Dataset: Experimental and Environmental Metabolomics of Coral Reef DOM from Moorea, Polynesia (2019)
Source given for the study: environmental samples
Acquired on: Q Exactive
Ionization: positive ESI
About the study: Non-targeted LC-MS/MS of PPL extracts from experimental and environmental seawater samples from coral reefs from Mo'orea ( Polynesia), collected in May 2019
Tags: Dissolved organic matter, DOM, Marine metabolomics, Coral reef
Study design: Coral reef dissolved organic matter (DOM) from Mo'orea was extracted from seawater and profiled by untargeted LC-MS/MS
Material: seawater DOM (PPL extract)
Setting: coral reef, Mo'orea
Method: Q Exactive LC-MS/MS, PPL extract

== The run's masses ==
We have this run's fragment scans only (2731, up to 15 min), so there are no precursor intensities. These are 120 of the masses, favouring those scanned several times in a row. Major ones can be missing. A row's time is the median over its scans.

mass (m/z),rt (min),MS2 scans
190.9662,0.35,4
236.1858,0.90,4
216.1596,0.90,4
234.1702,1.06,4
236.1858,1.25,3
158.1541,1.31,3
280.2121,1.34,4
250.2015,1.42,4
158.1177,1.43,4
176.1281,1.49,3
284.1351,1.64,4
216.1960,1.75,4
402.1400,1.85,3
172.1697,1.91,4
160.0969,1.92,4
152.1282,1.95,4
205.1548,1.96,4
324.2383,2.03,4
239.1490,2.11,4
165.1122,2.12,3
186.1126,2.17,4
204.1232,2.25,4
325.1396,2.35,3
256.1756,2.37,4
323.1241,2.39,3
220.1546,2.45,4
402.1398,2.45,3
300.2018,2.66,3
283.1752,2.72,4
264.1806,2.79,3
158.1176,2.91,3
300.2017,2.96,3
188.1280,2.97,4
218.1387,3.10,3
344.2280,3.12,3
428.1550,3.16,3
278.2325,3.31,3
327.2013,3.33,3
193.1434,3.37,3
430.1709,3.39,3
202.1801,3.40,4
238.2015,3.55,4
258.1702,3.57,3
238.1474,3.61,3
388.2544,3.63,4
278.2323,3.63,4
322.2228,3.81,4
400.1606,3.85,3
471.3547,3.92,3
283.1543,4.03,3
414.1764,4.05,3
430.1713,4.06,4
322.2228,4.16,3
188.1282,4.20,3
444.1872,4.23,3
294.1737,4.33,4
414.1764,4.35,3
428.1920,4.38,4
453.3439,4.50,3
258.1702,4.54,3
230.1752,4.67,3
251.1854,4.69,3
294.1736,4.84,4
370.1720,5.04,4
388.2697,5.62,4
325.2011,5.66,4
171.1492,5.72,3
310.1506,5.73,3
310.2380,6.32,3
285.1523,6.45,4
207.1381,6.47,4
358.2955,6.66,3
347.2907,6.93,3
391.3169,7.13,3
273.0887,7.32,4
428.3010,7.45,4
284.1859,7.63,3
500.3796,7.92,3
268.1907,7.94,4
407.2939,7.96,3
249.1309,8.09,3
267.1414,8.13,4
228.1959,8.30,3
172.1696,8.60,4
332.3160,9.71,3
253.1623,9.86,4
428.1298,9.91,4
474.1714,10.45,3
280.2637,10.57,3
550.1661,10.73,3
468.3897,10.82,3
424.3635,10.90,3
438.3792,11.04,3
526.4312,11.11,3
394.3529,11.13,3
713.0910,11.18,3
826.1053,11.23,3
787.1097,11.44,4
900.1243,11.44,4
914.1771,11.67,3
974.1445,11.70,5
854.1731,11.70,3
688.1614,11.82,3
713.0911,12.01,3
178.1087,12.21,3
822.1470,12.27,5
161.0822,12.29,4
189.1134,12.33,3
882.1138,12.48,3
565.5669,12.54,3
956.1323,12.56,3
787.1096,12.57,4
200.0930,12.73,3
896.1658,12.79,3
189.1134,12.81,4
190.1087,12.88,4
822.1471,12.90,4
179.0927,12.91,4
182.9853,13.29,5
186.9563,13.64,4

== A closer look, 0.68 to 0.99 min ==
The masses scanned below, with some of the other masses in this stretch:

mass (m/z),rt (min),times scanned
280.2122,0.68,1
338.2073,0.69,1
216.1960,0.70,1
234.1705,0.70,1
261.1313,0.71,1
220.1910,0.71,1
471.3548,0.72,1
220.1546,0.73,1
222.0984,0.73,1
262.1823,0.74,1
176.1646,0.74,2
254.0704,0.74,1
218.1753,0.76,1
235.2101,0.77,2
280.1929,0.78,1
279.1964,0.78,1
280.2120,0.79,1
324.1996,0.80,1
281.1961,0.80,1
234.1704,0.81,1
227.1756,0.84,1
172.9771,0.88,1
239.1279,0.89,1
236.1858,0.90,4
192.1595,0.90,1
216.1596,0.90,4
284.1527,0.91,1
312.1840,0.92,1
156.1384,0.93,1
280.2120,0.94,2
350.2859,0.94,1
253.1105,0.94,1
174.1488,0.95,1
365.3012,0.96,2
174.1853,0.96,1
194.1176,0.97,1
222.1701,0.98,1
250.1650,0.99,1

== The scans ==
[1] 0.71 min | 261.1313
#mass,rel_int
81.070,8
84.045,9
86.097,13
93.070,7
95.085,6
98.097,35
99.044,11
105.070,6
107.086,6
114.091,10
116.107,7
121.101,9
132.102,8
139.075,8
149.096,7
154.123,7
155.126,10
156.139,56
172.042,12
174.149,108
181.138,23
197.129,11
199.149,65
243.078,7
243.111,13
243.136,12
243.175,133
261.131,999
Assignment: Best ion formula, uncertain: C10H22NaO6+. A better scan would help confirm this.

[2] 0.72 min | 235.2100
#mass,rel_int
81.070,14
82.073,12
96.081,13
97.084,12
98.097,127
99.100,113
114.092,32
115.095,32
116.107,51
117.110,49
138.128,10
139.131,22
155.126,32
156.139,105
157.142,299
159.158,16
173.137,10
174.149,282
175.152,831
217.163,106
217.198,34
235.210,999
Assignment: Composition C12H28NO3+; not identified further. What was isolated is the M+1 isotope of that ion.

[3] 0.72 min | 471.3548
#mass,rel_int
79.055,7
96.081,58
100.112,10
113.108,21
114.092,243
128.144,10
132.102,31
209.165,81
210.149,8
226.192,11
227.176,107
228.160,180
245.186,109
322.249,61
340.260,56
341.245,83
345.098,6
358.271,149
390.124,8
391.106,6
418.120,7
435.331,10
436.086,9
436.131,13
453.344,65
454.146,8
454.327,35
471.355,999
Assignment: Tentatively NCCCCCC(=O)NCCCCCC(=O)NCCCCCC(=O)NCCCCCC(=O)O or a related isomer (C24H46N4O5, [M+H]+). (p = 0.53).
Ranked candidates for C24H46N4O5 [M+H]+: 0.45 NCCCCCC(=O)NCCCCCC(=O)NCCCCCC(=O)NCCCCCC(=O)O; 0.55 none of these

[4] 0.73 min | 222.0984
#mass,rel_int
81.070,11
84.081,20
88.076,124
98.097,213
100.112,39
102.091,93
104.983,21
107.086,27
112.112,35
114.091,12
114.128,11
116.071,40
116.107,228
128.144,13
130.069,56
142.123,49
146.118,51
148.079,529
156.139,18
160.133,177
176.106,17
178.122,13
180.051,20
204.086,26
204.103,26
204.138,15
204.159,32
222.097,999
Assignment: Best ion formula, uncertain: C9H20NOS2+. The call may need more than this one scan. (p = 0.68).
Ranked candidates for C9H19NOS2 [M+H]+: 0.11 CC(O)CN1CC(C)SSC(C)C1 (in silico); 0.89 none of these

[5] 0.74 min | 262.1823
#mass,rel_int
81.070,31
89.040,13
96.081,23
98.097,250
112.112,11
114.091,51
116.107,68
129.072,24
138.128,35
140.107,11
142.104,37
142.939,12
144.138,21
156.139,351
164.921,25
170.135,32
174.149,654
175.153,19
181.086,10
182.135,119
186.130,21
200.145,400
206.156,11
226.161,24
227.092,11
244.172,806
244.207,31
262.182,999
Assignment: Neutral losses: H2O to 244.172. By mass alone: 174.149 C9H20NO2+, 156.139 C9H18NO+, 116.107 C6H14NO+, 114.091 C6H12NO+, 98.097 C6H12N+.

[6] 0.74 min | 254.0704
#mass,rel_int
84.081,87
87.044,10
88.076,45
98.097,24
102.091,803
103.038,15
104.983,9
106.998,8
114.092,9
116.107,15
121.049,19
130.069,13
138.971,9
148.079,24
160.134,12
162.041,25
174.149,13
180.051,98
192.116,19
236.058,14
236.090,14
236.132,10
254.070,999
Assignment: By mass alone: 102.091 C5H12NO+, 88.076 C4H10NO+, 84.081 C5H10N+.

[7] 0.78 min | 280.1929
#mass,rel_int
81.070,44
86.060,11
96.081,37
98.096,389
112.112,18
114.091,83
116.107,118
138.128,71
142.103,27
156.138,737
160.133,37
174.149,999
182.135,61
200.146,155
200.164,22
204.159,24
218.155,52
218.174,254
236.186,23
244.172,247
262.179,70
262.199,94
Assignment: Neutral losses: 2 H2O to 244.172. By mass alone: 174.149 C9H20NO2+, 116.107 C6H14NO+.

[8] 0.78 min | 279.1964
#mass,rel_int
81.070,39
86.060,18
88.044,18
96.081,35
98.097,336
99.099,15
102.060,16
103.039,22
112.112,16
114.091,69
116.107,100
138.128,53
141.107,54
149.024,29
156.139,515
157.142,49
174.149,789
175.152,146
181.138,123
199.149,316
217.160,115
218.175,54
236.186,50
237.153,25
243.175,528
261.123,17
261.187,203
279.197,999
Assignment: Neutral losses: H2O to 261.187, 2 H2O to 243.175. By mass alone: 156.139 C9H18NO+, 116.107 C6H14NO+, 114.091 C6H12NO+, 98.097 C6H12N+.

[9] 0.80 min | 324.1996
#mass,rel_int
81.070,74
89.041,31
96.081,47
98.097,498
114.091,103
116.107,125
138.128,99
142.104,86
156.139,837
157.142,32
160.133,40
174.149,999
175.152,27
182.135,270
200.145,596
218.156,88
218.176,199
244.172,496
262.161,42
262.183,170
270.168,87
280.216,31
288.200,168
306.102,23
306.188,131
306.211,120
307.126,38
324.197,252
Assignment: By mass alone: 174.149 C9H20NO2+, 156.139 C9H18NO+, 116.107 C6H14NO+, 114.091 C6H12NO+, 98.097 C6H12N+.

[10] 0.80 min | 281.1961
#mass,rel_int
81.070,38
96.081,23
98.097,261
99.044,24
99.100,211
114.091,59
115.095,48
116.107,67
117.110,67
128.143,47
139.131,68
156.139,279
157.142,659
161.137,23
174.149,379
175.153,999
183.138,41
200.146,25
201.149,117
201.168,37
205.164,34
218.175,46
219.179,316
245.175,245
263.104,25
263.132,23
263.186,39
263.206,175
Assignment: Best ion formula, uncertain: C13H29O6+. The call may need more than this one scan.

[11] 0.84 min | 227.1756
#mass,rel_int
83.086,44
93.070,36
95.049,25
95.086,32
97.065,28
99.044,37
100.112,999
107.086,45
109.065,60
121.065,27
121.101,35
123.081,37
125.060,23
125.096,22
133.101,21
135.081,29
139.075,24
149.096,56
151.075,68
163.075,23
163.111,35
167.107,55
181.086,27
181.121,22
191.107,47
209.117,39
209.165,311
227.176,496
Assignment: Composition C12H23N2O2+; not identified further. A better scan would help confirm this. (p = 0.97)

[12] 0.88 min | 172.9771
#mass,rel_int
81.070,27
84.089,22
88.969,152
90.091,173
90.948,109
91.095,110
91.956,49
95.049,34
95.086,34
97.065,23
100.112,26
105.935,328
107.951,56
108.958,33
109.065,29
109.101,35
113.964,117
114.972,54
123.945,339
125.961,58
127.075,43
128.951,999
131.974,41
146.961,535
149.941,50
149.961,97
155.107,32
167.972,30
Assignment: Likely inorganic or metal-containing ion. (p = 0.80)

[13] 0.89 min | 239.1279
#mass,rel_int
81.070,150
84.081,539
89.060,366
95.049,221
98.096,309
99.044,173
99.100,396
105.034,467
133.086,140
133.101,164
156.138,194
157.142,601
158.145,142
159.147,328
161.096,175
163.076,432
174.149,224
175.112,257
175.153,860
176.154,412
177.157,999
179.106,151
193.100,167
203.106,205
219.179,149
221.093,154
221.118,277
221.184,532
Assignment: Neutral losses: H2O to 221.118, 2 H2O to 203.106, C2H4O2 to 179.106, CH2O2 + H2O to 175.112. By mass alone: 174.149 C9H20NO2+, 98.096 C6H12N+, 95.049 C6H7O+, 89.060 C4H9O2+, 84.081 C5H10N+. Commonly read as 89.060 (polyethylene glycol unit), 84.081 (lysine or pipecolate immonium), though other structures fit.

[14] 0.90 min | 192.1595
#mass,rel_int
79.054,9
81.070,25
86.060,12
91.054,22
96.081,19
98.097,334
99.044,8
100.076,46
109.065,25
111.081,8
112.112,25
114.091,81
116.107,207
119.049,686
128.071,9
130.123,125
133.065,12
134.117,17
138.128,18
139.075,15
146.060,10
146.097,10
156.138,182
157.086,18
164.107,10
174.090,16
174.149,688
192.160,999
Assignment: [M+H]+ of C9H21NO3, probably Triisopropanolamine, CC(O)CN(CC(C)O)CC(C)O. (p = 0.71).
Ranked candidates for C9H21NO3 [M+H]+: 0.71 Triisopropanolamine, CC(O)CN(CC(C)O)CC(C)O; 0.29 none of these

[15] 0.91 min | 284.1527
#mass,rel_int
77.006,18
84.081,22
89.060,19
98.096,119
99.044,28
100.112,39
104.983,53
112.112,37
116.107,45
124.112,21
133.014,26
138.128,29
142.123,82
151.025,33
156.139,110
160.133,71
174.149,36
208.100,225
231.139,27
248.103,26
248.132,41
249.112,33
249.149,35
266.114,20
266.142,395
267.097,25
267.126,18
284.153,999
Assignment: Best ion formula, uncertain: C11H26NO5S+. (p = 0.88)

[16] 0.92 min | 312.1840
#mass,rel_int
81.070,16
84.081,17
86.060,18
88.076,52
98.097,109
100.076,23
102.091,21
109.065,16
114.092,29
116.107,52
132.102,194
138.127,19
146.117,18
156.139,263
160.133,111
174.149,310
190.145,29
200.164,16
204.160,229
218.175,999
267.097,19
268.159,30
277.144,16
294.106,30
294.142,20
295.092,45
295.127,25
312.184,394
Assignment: Candidate ion formulas, none certain: C13H30NO5S+ 0.87. If right, neutral C13H29NO5S, [M+H]+. By mass alone: 174.149 C9H20NO2+, 160.133 C8H18NO2+, 156.139 C9H18NO+, 132.102 C6H14NO2+, 98.097 C6H12N+.

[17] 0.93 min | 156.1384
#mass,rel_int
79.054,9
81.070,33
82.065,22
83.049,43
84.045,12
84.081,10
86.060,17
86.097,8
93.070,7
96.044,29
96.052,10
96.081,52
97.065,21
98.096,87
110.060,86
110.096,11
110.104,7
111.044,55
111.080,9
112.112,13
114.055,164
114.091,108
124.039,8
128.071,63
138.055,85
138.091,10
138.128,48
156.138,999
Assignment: Comes out with scan 14, and together they fit one molecule, C9H21NO3, as [M+H]+ there and [M+H-2H2O]+ here. The ion is then C9H18NO+.

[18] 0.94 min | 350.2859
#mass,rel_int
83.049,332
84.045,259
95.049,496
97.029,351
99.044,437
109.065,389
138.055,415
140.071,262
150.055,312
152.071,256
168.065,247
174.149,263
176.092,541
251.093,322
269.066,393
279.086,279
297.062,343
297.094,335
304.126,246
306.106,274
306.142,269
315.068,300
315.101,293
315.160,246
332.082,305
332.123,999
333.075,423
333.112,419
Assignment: By mass alone: 138.055 C7H8NO2+, 109.065 C7H9O+, 99.044 C5H7O2+, 97.029 C5H5O2+, 95.049 C6H7O+.

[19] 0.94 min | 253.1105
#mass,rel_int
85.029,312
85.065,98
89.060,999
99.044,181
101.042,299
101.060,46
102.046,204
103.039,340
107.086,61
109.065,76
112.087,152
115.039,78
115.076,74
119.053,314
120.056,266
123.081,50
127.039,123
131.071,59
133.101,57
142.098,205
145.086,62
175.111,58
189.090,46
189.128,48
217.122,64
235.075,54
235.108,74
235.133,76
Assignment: Candidate ion formulas, none certain: C10H21O5S+ 0.18. By mass alone: 142.098 C6H12N3O+, 120.056 C6H6N3+, 112.087 C5H10N3+, 103.039 C4H7O3+, 89.060 C4H9O2+. Commonly read as 89.060 (polyethylene glycol unit), though other structures fit.

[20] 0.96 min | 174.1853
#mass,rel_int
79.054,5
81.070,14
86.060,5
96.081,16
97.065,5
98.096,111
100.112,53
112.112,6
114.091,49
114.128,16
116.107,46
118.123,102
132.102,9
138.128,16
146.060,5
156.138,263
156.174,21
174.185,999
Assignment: Ion C10H24NO+, likely [M+H]+ of C10H23NO; structure open.

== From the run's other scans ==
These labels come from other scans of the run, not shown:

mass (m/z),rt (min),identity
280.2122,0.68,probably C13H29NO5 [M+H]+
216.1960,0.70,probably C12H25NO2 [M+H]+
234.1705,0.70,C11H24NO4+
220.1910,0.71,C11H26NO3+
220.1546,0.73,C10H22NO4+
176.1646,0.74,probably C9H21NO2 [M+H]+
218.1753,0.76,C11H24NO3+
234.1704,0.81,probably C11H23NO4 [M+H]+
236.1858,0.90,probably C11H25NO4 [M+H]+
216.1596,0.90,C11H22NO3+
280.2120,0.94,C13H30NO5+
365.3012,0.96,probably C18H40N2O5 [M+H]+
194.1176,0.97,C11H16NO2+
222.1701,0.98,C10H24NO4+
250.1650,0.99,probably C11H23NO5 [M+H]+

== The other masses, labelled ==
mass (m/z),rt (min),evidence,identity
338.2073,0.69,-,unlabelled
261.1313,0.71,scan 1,tentatively C10H22NaO6+
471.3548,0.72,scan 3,"tentatively NCCCCCC(=O)NCCCCCC(=O)NCCCCCC(=O)NCCCCCC(=O)O or an isomer, C24H46N4O5 [M+H]+, usually a lab contaminant"
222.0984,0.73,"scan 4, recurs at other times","tentatively C9H20NOS2+ (perhaps background, or a peak's tail)"
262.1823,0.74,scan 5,unlabelled
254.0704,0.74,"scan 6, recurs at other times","unlabelled (perhaps background, or a peak's tail)"
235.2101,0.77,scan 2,perhaps an isotope peak of C12H28NO3+
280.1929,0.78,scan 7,unlabelled
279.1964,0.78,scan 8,unlabelled
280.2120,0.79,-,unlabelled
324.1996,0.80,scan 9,unlabelled
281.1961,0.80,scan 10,tentatively C13H29O6+
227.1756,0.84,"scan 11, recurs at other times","probably C12H23N2O2+ (perhaps background, or a peak's tail)"
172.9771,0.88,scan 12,probably an inorganic or metal-containing ion
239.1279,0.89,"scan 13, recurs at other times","unlabelled (perhaps background, or a peak's tail)"
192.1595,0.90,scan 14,"likely Triisopropanolamine, C9H21NO3 [M+H]+, usually a lab contaminant"
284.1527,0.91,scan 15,tentatively C11H26NO5S+
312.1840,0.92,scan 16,unlabelled
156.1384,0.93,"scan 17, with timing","probably [M+H-2H2O]+ of the molecule that gives 192.1595 (likely Triisopropanolamine), usually a lab contaminant"
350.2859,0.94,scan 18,unlabelled
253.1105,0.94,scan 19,unlabelled
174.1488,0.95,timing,"probably [M+H-H2O]+ of the molecule that gives 192.1595 (likely Triisopropanolamine), usually a lab contaminant"
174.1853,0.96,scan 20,probably C10H23NO [M+H]+

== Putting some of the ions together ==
- At 0.90 min, 3 masses probably come from one molecule, likely Triisopropanolamine (C9H21NO3), usually a lab contaminant: 192.1595 [M+H]+, 174.1488 [M+H-H2O]+ and 156.1384 [M+H-2H2O]+.